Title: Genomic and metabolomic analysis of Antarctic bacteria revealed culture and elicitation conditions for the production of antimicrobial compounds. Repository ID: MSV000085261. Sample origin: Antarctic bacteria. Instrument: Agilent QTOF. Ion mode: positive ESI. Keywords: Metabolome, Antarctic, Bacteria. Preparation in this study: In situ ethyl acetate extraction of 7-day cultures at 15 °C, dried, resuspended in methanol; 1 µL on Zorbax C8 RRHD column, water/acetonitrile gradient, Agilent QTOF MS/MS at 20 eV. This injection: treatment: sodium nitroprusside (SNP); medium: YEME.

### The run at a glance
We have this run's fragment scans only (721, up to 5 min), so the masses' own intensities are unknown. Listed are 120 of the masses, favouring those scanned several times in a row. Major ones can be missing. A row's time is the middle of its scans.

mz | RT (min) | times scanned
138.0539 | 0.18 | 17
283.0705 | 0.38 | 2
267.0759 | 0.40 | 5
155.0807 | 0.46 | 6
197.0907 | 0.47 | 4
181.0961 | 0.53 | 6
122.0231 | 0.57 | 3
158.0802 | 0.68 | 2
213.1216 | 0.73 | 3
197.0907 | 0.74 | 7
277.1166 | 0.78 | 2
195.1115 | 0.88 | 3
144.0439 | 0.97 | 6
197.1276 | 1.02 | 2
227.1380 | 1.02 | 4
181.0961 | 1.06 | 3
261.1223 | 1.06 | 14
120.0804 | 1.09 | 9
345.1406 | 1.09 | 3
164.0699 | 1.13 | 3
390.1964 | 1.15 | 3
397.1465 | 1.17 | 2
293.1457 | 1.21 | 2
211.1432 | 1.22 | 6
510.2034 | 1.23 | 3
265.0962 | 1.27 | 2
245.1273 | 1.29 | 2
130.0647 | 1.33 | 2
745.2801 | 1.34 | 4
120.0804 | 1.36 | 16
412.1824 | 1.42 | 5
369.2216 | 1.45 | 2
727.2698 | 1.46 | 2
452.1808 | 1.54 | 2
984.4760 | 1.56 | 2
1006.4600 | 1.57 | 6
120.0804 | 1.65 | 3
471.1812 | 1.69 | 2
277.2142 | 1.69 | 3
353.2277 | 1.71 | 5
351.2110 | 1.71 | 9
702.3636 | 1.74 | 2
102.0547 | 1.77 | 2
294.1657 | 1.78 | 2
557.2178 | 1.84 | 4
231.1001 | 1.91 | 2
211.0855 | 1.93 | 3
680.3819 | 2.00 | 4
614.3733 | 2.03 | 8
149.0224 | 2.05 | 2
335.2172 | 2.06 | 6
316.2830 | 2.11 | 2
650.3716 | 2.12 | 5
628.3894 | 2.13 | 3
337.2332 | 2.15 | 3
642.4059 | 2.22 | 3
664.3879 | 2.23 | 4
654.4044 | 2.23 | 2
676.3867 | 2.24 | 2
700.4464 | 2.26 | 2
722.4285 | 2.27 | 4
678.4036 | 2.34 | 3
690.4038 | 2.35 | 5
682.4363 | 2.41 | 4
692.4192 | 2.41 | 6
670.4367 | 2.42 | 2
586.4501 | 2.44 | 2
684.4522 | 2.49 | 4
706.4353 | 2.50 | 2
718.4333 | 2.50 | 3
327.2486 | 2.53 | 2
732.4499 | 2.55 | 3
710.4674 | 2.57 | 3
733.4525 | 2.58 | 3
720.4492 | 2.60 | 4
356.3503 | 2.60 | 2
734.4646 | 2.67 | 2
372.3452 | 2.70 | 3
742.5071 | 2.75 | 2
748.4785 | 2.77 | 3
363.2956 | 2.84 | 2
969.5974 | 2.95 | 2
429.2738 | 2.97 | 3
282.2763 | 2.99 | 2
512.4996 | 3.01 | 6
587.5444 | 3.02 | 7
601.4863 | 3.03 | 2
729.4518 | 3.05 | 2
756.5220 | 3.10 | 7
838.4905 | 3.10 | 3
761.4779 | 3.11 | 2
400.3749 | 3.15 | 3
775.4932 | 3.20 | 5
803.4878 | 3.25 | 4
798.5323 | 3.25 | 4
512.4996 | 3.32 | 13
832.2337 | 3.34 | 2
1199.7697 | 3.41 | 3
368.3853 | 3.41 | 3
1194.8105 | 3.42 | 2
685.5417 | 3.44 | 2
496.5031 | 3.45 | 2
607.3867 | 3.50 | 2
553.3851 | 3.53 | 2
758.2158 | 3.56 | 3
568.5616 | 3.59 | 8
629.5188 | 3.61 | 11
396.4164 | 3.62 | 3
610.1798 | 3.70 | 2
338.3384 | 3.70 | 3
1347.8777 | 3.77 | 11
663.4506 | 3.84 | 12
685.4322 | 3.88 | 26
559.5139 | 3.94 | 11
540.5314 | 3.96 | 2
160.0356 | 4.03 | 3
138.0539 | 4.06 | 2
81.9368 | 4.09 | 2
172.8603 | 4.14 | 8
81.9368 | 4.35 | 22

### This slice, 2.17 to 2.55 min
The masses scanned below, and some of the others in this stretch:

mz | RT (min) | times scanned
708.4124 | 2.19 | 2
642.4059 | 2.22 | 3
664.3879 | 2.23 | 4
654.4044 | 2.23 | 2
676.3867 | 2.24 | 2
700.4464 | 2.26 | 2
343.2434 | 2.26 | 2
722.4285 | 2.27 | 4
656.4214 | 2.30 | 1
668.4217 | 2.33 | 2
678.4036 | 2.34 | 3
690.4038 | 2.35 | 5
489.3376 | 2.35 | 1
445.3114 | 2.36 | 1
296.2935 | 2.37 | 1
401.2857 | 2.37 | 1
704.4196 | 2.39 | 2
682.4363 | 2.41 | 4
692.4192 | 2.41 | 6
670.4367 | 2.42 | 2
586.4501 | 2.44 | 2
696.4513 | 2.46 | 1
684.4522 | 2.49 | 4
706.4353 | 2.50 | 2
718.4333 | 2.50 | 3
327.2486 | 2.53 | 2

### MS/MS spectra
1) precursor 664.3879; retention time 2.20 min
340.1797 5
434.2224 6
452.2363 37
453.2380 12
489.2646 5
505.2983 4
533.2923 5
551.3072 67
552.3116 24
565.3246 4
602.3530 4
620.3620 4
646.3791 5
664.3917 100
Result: Ion formula probably C31H55N5NaO9+. This ion alone may not settle the call. (p = 0.77).
Annotated peaks: 646.3791 C31H53N5NaO8+ (loss of H2O); 664.3917 precursor

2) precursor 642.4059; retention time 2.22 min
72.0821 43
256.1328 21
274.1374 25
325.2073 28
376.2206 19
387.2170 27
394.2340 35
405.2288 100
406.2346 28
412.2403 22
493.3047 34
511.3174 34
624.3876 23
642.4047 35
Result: Ion C31H56N5O9+, likely [M+H]+ of C31H55N5O9; structure open. (p = 0.95).
Annotated peaks: 72.0821 C4H10N+; 256.1328 C16H18NO2+; 325.2073 C12H29N4O6+; 394.2340 C20H32N3O5+; 405.2288 C23H33O6+; 511.3174 C30H43N2O5+; 642.4047 precursor
Ranked candidates for C31H55N5O9 [M+H]+: Stephensiolide D, CCCCCCCCCC(=O)NC1C(=O)NC(CO)C(=O)NC(CO)C(=O)NC(C(C)C)C(=O)NC(C(C)CC)C(=O)OC1C: 15%; something else: 85%

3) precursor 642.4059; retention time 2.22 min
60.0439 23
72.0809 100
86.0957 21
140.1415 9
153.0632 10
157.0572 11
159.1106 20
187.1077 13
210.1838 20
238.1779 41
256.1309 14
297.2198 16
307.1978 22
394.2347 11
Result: Ion formula probably C31H56N5O9+. (p = 0.73).
Annotated peaks: 60.0439 C2H6NO+; 72.0809 C4H10N+; 86.0957 C5H12N+; 140.1415 C9H18N+; 187.1077 C8H15N2O3+; 210.1838 C13H24NO+; 297.2198 C21H29O+; 394.2347 C20H32N3O5+

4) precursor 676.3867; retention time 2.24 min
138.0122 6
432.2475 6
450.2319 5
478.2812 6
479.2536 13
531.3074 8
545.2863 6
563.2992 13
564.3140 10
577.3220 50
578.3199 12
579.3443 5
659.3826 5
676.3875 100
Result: Ion formula probably C32H55N5NaO9+. This ion alone may not settle the call. (p = 0.71)

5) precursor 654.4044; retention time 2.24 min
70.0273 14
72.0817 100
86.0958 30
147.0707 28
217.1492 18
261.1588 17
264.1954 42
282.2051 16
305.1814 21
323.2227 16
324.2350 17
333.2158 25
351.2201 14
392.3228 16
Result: Ion formula probably C32H56N5O9+. This scan alone may not settle the call. (p = 0.73).
Annotated peaks: 72.0817 C4H10N+; 86.0958 C5H12N+; 261.1588 C15H21N2O2+; 264.1954 C16H26NO2+; 282.2051 C16H28NO3+; 305.1814 C12H25N4O5+; 333.2158 C19H29N2O3+
Ranked candidates for C32H55N5O9 [M+H]+: Stephensiolide E, CCCCCCC=CCCCC(=O)NC1C(=O)NC(CO)C(=O)NC(CO)C(=O)NC(C(C)C)C(=O)NC(C(C)C)C(=O)OC1C: 24%; something else: 76%

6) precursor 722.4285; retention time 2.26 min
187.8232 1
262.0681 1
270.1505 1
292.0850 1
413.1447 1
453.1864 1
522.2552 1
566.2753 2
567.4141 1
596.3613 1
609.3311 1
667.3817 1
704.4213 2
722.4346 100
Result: Formula only (level 4): C46H54F3N3O, [M+H]+.
Annotated peaks: 262.0681 C17H9FNO+; 413.1447 C26H19F2N2O+; 522.2552 C35H34F2NO+; 566.2753 C36H35F3N3+ (loss of C10H20O); 609.3311 C41H44F3O+ (loss of C5H11N3); 667.3817 C43H50F3N2O+ (loss of C3H5N); 704.4213 C46H53F3N3+ (loss of H2O); 722.4346 precursor

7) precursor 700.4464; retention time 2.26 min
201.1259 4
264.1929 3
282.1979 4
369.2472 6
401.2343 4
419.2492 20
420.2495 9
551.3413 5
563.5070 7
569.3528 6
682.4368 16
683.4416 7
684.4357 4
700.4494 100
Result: Tentative formulas, best first: C39H62N3O8+ 0.09. Mass differences fit H2O to 682.4368.

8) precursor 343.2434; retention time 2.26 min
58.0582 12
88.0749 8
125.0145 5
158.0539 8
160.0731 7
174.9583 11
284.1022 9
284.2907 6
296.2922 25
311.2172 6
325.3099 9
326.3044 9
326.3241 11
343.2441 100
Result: The ion is C17H36NaO5+. This ion alone may not settle the call.

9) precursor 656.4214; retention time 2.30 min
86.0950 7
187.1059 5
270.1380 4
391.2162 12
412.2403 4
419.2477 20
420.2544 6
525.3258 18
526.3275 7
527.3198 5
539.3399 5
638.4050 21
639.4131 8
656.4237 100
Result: Ion formula probably C32H58N5O9+. (p = 0.65).
Annotated peaks: 86.0950 C5H12N+; 270.1380 C7H20N5O6+; 391.2162 C16H31N4O7+; 419.2477 C18H35N4O7+; 420.2544 C20H38NO8+; 539.3399 C27H47N4O7+ (loss of C5H11NO2); 638.4050 C32H56N5O8+ (loss of H2O); 656.4237 precursor
Ranked candidates for C32H57N5O9 [M+H]+: Globomycin, CCCCCCC1OC(=O)CN=C(O)C(C(C)O)N=C(O)C(CO)N=C(O)C(C(C)CC)N=C(O)C(CC(C)C)N(C)C(=O)C1C: 38%; Stephensiolide G, CCCCCCCCCCCC(=O)NC1C(=O)NC(CO)C(=O)NC(CO)C(=O)NC(C(C)C)C(=O)NC(C(C)C)C(=O)OC1C: 7%; something else: 55%

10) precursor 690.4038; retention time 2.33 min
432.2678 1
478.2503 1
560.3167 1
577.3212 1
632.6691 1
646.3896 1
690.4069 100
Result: Ion C33H57N5NaO9+, likely [M+Na]+ of C33H57N5O9; structure open. (p = 0.89). Class: Peptidomimetics. This scan alone may not settle the call.
Ranked candidates for C33H57N5O9 [M+Na]+: Stephensiolide F, CCCCCCC=CCCCC(=O)NC1C(=O)NC(CO)C(=O)NC(CO)C(=O)NC(C(C)C)C(=O)NC(C(C)CC)C(=O)OC1C: 24%; something else: 76%

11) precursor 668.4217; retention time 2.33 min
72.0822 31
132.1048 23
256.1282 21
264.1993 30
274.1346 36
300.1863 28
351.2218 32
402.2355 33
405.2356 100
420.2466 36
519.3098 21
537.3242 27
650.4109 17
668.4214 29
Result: Appears at about the same time as scan 10, and the two masses fit one molecule, C33H57N5O9, as [M+Na]+ there and [M+H]+ here. So this ion is probably C33H58N5O9+.
Annotated peaks: 72.0822 C4H10N+; 256.1282 C11H18N3O4+; 300.1863 C9H26N5O6+; 351.2218 C14H31N4O6+; 519.3098 C28H43N2O7+ (loss of C5H15N3O2); 537.3242 C27H45N4O7+ (loss of C6H13NO2); 650.4109 C33H56N5O8+ (loss of H2O); 668.4214 precursor
Ranked candidates for C33H57N5O9 [M+H]+: Stephensiolide F, CCCCCCC=CCCCC(=O)NC1C(=O)NC(CO)C(=O)NC(CO)C(=O)NC(C(C)C)C(=O)NC(C(C)CC)C(=O)OC1C: 38%; something else: 62%

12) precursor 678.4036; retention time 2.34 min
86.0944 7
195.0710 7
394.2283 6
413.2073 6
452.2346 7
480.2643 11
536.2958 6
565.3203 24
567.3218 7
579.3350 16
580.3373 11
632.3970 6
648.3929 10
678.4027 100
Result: Ion formula probably C32H57N5NaO9+. This ion alone may not settle the call. (p = 0.66).
Annotated peaks: 195.0710 C4H11N4O5+; 413.2073 C21H30N2NaO5+; 632.3970 C31H55N5NaO7+ (loss of CH2O2); 648.3929 C31H55N5NaO8+ (loss of CH2O); 678.4027 precursor

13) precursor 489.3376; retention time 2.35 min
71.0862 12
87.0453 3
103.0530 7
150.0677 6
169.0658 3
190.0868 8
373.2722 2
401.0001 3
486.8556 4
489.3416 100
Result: Ion formula probably C24H50NaO8+. This ion alone may not settle the call. (p = 0.69).
Annotated peaks: 71.0862 C5H11+; 87.0453 C4H7O2+; 489.3416 precursor

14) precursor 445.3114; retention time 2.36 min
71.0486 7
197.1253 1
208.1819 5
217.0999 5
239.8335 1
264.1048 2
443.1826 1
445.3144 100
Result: Ion formula probably C22H46NaO7+. This ion alone may not settle the call. (p = 0.66).
Annotated peaks: 71.0486 C4H7O+; 445.3144 precursor

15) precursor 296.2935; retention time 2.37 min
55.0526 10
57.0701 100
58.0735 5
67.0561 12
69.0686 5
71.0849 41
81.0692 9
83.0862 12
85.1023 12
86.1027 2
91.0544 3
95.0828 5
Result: The ion is C19H38NO+. (p = 1.00).
Annotated peaks: 55.0526 C4H7+; 57.0701 C4H9+; 69.0686 C5H9+; 71.0849 C5H11+; 81.0692 C6H9+; 83.0862 C6H11+; 85.1023 C6H13+

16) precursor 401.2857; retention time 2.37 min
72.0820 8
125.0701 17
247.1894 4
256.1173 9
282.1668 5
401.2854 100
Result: The ion is C20H42NaO6+. This ion alone may not settle the call.

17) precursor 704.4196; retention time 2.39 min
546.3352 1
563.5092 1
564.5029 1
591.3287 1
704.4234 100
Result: Ion formula probably C34H59N5NaO9+. This ion alone may not settle the call.

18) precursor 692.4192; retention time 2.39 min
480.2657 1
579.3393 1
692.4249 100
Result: Ion C33H59N5NaO9+, likely [M+Na]+ of C33H59N5O9; structure open. This scan alone may not settle the call. (p = 0.91).
Ranked candidates for C33H59N5O9 [M+Na]+: Stephensiolide I, CCCCCCCCCCCC(=O)NC1C(=O)NC(CO)C(=O)NC(CO)C(=O)NC(C(C)C)C(=O)NC(C(C)CC)C(=O)OC1C: 37%; something else: 63%

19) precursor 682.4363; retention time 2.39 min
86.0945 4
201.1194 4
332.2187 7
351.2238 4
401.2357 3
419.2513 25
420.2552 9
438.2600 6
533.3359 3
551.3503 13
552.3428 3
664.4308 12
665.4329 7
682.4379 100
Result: Ion formula probably C34H60N5O9+. This scan alone may not settle the call. (p = 0.79).
Annotated peaks: 86.0945 C5H12N+; 438.2600 C22H36N3O6+; 664.4308 C34H58N5O8+ (loss of H2O); 682.4379 precursor
Ranked candidates for C34H59N5O9 [M+H]+: Stephensiolide H, CCCCCCCC=CCCCC(=O)NC1C(=O)NC(CO)C(=O)NC(CO)C(=O)NC(C(C)C)C(=O)NC(C(C)CC)C(=O)OC1C: 27%; something else: 73%

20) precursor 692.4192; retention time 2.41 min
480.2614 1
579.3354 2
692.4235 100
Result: Ion C33H59N5NaO9+, likely [M+Na]+ of C33H59N5O9; structure open. This scan alone may not settle the call. (p = 0.91).
Ranked candidates for C33H59N5O9 [M+Na]+: Stephensiolide I, CCCCCCCCCCCC(=O)NC1C(=O)NC(CO)C(=O)NC(CO)C(=O)NC(C(C)C)C(=O)NC(C(C)CC)C(=O)OC1C: 37%; something else: 63%

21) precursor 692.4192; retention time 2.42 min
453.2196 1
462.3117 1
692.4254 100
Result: Ion C33H59N5NaO9+, likely [M+Na]+ of C33H59N5O9; structure open. This scan alone may not settle the call. (p = 0.91).
Ranked candidates for C33H59N5O9 [M+Na]+: Stephensiolide I, CCCCCCCCCCCC(=O)NC1C(=O)NC(CO)C(=O)NC(CO)C(=O)NC(C(C)C)C(=O)NC(C(C)CC)C(=O)OC1C: 37%; something else: 63%

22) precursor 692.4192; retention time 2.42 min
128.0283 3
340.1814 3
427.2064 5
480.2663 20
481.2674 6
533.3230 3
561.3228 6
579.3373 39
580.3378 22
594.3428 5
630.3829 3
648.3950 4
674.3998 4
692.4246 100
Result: Ion C33H59N5NaO9+, likely [M+Na]+ of C33H59N5O9; structure open. (p = 0.93).
Ranked candidates for C33H59N5O9 [M+Na]+: Stephensiolide I, CCCCCCCCCCCC(=O)NC1C(=O)NC(CO)C(=O)NC(CO)C(=O)NC(C(C)C)C(=O)NC(C(C)CC)C(=O)OC1C: 41%; something else: 59%

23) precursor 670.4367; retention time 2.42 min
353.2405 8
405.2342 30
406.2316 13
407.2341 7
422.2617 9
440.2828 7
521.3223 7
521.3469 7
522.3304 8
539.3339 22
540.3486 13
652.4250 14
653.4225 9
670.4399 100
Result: Appears at about the same time as scan 18, and together they fit one molecule, C33H59N5O9, as [M+Na]+ there and [M+H]+ here. So this ion is probably C33H60N5O9+.
Annotated peaks: 407.2341 C18H35N2O8+; 521.3223 C28H45N2O7+ (loss of C5H15N3O2); 539.3339 C28H47N2O8+ (loss of C5H13N3O); 652.4250 C33H58N5O8+ (loss of H2O); 670.4399 precursor
Ranked candidates for C33H59N5O9 [M+H]+: Stephensiolide I, CCCCCCCCCCCC(=O)NC1C(=O)NC(CO)C(=O)NC(CO)C(=O)NC(C(C)C)C(=O)NC(C(C)CC)C(=O)OC1C: 31%; CCCCCCCC1OC(=O)CN=C(O)C(C(C)O)N=C(O)C(CO)N=C(O)C(C(C)CC)N=C(O)C(CC(C)C)N(C)C(=O)C1C: 10%; CCCCCCCCC1OC(=O)CN=C(O)C(C(C)O)N=C(O)C(CO)N=C(O)C(C(C)C)N=C(O)C(CC(C)C)N(C)C(=O)C1C: 4%; something else: 55%

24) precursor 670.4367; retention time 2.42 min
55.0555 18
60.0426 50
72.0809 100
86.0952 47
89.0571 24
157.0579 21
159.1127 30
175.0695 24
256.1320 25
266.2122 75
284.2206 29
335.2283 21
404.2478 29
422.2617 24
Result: Comes out with scan 18, and together they fit one molecule, C33H59N5O9, as [M+Na]+ there and [M+H]+ here. That would make the ion C33H60N5O9+.
Annotated peaks: 55.0555 C4H7+; 72.0809 C4H10N+; 86.0952 C5H12N+; 159.1127 C7H15N2O2+; 256.1320 C16H18NO2+; 266.2122 C16H28NO2+; 284.2206 C16H30NO3+; 335.2283 C14H31N4O5+; 404.2478 C17H34N5O6+
Ranked candidates for C33H59N5O9 [M+H]+: Stephensiolide I, CCCCCCCCCCCC(=O)NC1C(=O)NC(CO)C(=O)NC(CO)C(=O)NC(C(C)C)C(=O)NC(C(C)CC)C(=O)OC1C: 38%; something else: 62%

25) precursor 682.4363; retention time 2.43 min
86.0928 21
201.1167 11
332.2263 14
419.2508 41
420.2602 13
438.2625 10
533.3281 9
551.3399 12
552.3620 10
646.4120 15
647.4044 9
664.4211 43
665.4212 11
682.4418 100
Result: Ion formula probably C34H60N5O9+. This scan alone may not settle the call. (p = 0.79).
Annotated peaks: 332.2263 C14H30N5O4+; 438.2625 C22H36N3O6+; 533.3281 C28H45N4O6+ (loss of C6H15NO3); 551.3399 C28H47N4O7+ (loss of C6H13NO2); 646.4120 C34H56N5O7+ (loss of 2 H2O); 647.4044 C34H55N4O8+ (loss of H2O + NH3); 664.4211 C34H58N5O8+ (loss of H2O); 682.4418 precursor
Ranked candidates for C34H59N5O9 [M+H]+: Stephensiolide H, CCCCCCCC=CCCCC(=O)NC1C(=O)NC(CO)C(=O)NC(CO)C(=O)NC(C(C)C)C(=O)NC(C(C)CC)C(=O)OC1C: 27%; something else: 73%

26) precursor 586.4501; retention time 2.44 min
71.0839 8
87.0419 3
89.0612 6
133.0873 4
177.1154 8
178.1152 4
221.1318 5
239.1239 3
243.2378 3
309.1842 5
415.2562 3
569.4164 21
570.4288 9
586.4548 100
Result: Ion formula probably C29H64NO10+.

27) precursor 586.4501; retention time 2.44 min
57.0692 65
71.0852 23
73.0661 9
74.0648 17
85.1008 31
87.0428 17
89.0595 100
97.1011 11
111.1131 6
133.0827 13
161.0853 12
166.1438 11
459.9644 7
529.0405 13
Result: Ion C29H64NO10+, likely [M+NH4]+ of C29H60O10; structure open. (p = 0.93). Class: Organooxygen compounds.
Annotated peaks: 57.0692 C4H9+; 71.0852 C5H11+; 73.0661 C4H9O+; 85.1008 C6H13+; 87.0428 C4H7O2+; 89.0595 C4H9O2+; 97.1011 C7H13+
Ranked candidates for C29H60O10 [M+NH4]+: CCCCCCCCCCCOCCOCCOCCOCCOCCOCCOCCOCCOCCO: 52%; something else: 48%

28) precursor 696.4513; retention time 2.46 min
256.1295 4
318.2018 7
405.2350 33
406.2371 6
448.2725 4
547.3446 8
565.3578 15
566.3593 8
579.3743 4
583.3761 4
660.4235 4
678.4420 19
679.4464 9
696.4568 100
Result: Ion C35H62N5O9+, likely [M+H]+ of C35H61N5O9; structure open. (p = 0.75). Class: Peptidomimetics.
Annotated peaks: 256.1295 C11H18N3O4+; 318.2018 C14H28N3O5+; 547.3446 C29H47N4O6+ (loss of C6H15NO3); 566.3593 C33H48N3O5+; 579.3743 C30H51N4O7+ (loss of C5H11NO2); 583.3761 C34H51N2O6+; 678.4420 C35H60N5O8+ (loss of H2O); 696.4568 precursor
Ranked candidates for C35H61N5O9 [M+H]+: Stephensiolide J, CCCCCCCCC=CCCCC(=O)NC1C(=O)NC(CO)C(=O)NC(CO)C(=O)NC(C(C)C)C(=O)NC(C(C)CC)C(=O)OC1C: 43%; something else: 57%

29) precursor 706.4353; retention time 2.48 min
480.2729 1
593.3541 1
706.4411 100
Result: Ion formula probably C34H61N5NaO9+. (p = 0.86)

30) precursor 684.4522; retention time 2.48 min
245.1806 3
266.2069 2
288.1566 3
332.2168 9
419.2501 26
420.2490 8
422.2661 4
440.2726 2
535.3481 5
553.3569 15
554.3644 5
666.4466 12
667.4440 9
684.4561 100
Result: Ion C34H62N5O9+, likely [M+H]+ of C34H61N5O9; structure open. (p = 0.96).
Annotated peaks: 266.2069 C11H28N3O4+; 332.2168 C15H30N3O5+; 420.2490 C22H34N3O5+; 422.2661 C22H36N3O5+; 666.4466 C34H60N5O8+ (loss of H2O); 684.4561 precursor

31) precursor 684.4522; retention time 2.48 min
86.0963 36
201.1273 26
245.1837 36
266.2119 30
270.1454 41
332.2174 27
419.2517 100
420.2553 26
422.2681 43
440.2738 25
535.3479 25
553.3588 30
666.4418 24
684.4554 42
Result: Ion C34H62N5O9+, likely [M+H]+ of C34H61N5O9; structure open. (p = 0.96). Class: Peptidomimetics.
Annotated peaks: 86.0963 C5H12N+; 201.1273 C14H17O+; 266.2119 C16H28NO2+; 332.2174 C15H30N3O5+; 666.4418 C34H60N5O8+ (loss of H2O); 684.4554 precursor
Ranked candidates for C34H61N5O9 [M+H]+: Stephensiolide K, CCCCCCCCCCCC(=O)NC1C(=O)NC(CO)C(=O)NC(CO)C(=O)NC(C(C)CC)C(=O)NC(C(C)CC)C(=O)OC1C: 12%; something else: 88%

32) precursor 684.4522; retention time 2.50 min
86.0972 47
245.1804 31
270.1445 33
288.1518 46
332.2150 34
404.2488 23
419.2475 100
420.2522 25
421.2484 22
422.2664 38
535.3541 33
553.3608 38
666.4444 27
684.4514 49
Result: Ion C34H62N5O9+, likely [M+H]+ of C34H61N5O9; structure open. (p = 0.96).
Annotated peaks: 86.0972 C5H12N+; 270.1445 C12H20N3O4+; 332.2150 C15H30N3O5+; 404.2488 C17H34N5O6+; 419.2475 C18H35N4O7+; 422.2664 C22H36N3O5+; 666.4444 C34H60N5O8+ (loss of H2O); 684.4514 precursor
Ranked candidates for C34H61N5O9 [M+H]+: Stephensiolide K, CCCCCCCCCCCC(=O)NC1C(=O)NC(CO)C(=O)NC(CO)C(=O)NC(C(C)CC)C(=O)NC(C(C)CC)C(=O)OC1C: 12%; something else: 88%

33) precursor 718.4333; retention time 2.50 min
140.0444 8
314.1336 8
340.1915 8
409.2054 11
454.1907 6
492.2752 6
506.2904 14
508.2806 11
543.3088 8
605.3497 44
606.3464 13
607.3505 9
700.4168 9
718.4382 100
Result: Comes out with scan 28, and together they fit one molecule, C35H61N5O9, as [M+H]+ there and [M+Na]+ here. That would make the ion C35H61N5NaO9+.
Annotated peaks: 140.0444 C5H6N3O2+; 700.4168 C35H59N5NaO8+ (loss of H2O); 718.4382 precursor

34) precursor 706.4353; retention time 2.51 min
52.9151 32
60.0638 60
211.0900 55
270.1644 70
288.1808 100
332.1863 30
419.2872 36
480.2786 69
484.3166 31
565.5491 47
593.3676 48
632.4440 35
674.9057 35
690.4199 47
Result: Comes out with scan 30, and the two masses fit one molecule, C34H61N5O9, as [M+H]+ there and [M+Na]+ here. That would make the ion C34H61N5NaO9+.

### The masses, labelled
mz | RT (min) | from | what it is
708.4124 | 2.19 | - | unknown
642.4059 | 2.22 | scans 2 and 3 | probably C31H55N5O9 [M+H]+
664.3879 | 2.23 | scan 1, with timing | probably [M+Na]+ of the molecule that gives 642.4059 (C31H55N5O9)
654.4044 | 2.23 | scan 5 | tentatively C32H56N5O9+
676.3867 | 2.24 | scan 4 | tentatively C32H55N5NaO9+
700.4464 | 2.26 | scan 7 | unknown
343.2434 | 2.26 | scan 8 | probably C17H36NaO5+
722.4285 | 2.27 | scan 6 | probably C46H54F3N3O [M+H]+
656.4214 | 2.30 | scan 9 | tentatively C32H58N5O9+
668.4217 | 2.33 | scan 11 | probably C33H57N5O9 [M+H]+
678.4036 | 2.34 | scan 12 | tentatively C32H57N5NaO9+
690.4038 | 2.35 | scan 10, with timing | probably [M+Na]+ of the molecule that gives 668.4217 (C33H57N5O9)
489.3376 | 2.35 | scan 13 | tentatively C24H50NaO8+
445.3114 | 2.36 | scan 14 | tentatively C22H46NaO7+
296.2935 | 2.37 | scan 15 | C19H38NO+
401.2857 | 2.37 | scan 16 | probably C20H42NaO6+
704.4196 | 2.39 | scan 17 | tentatively C34H59N5NaO9+
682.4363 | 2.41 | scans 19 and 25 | tentatively C34H60N5O9+
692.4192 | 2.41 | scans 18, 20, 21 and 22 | probably C33H59N5O9 [M+Na]+
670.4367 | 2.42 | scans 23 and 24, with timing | probably [M+H]+ of the molecule that gives 692.4192 (C33H59N5O9)
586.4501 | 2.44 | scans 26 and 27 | probably C29H60O10 [M+NH4]+
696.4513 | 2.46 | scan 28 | probably C35H61N5O9 [M+H]+
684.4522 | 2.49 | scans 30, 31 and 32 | probably C34H61N5O9 [M+H]+
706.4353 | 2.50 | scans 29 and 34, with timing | probably [M+Na]+ of the molecule that gives 684.4522 (C34H61N5O9)
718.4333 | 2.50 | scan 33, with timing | probably [M+Na]+ of the molecule that gives 696.4513 (C35H61N5O9)
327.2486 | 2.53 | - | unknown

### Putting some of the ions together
- At 2.22 min, 2 masses probably come from one molecule, C31H55N5O9: 642.4059 [M+H]+ and 664.3879 [M+Na]+.
- At 2.33 min, 2 masses probably come from one molecule, C33H57N5O9: 668.4217 [M+H]+ and 690.4038 [M+Na]+.
- At 2.41 min, 2 masses probably come from one molecule, C33H59N5O9: 692.4192 [M+Na]+ and 670.4367 [M+H]+.
- At 2.46 min, 2 masses probably come from one molecule, C35H61N5O9: 696.4513 [M+H]+ and 718.4333 [M+Na]+.
- At 2.49 min, 2 masses probably come from one molecule, C34H61N5O9: 684.4522 [M+H]+ and 706.4353 [M+Na]+.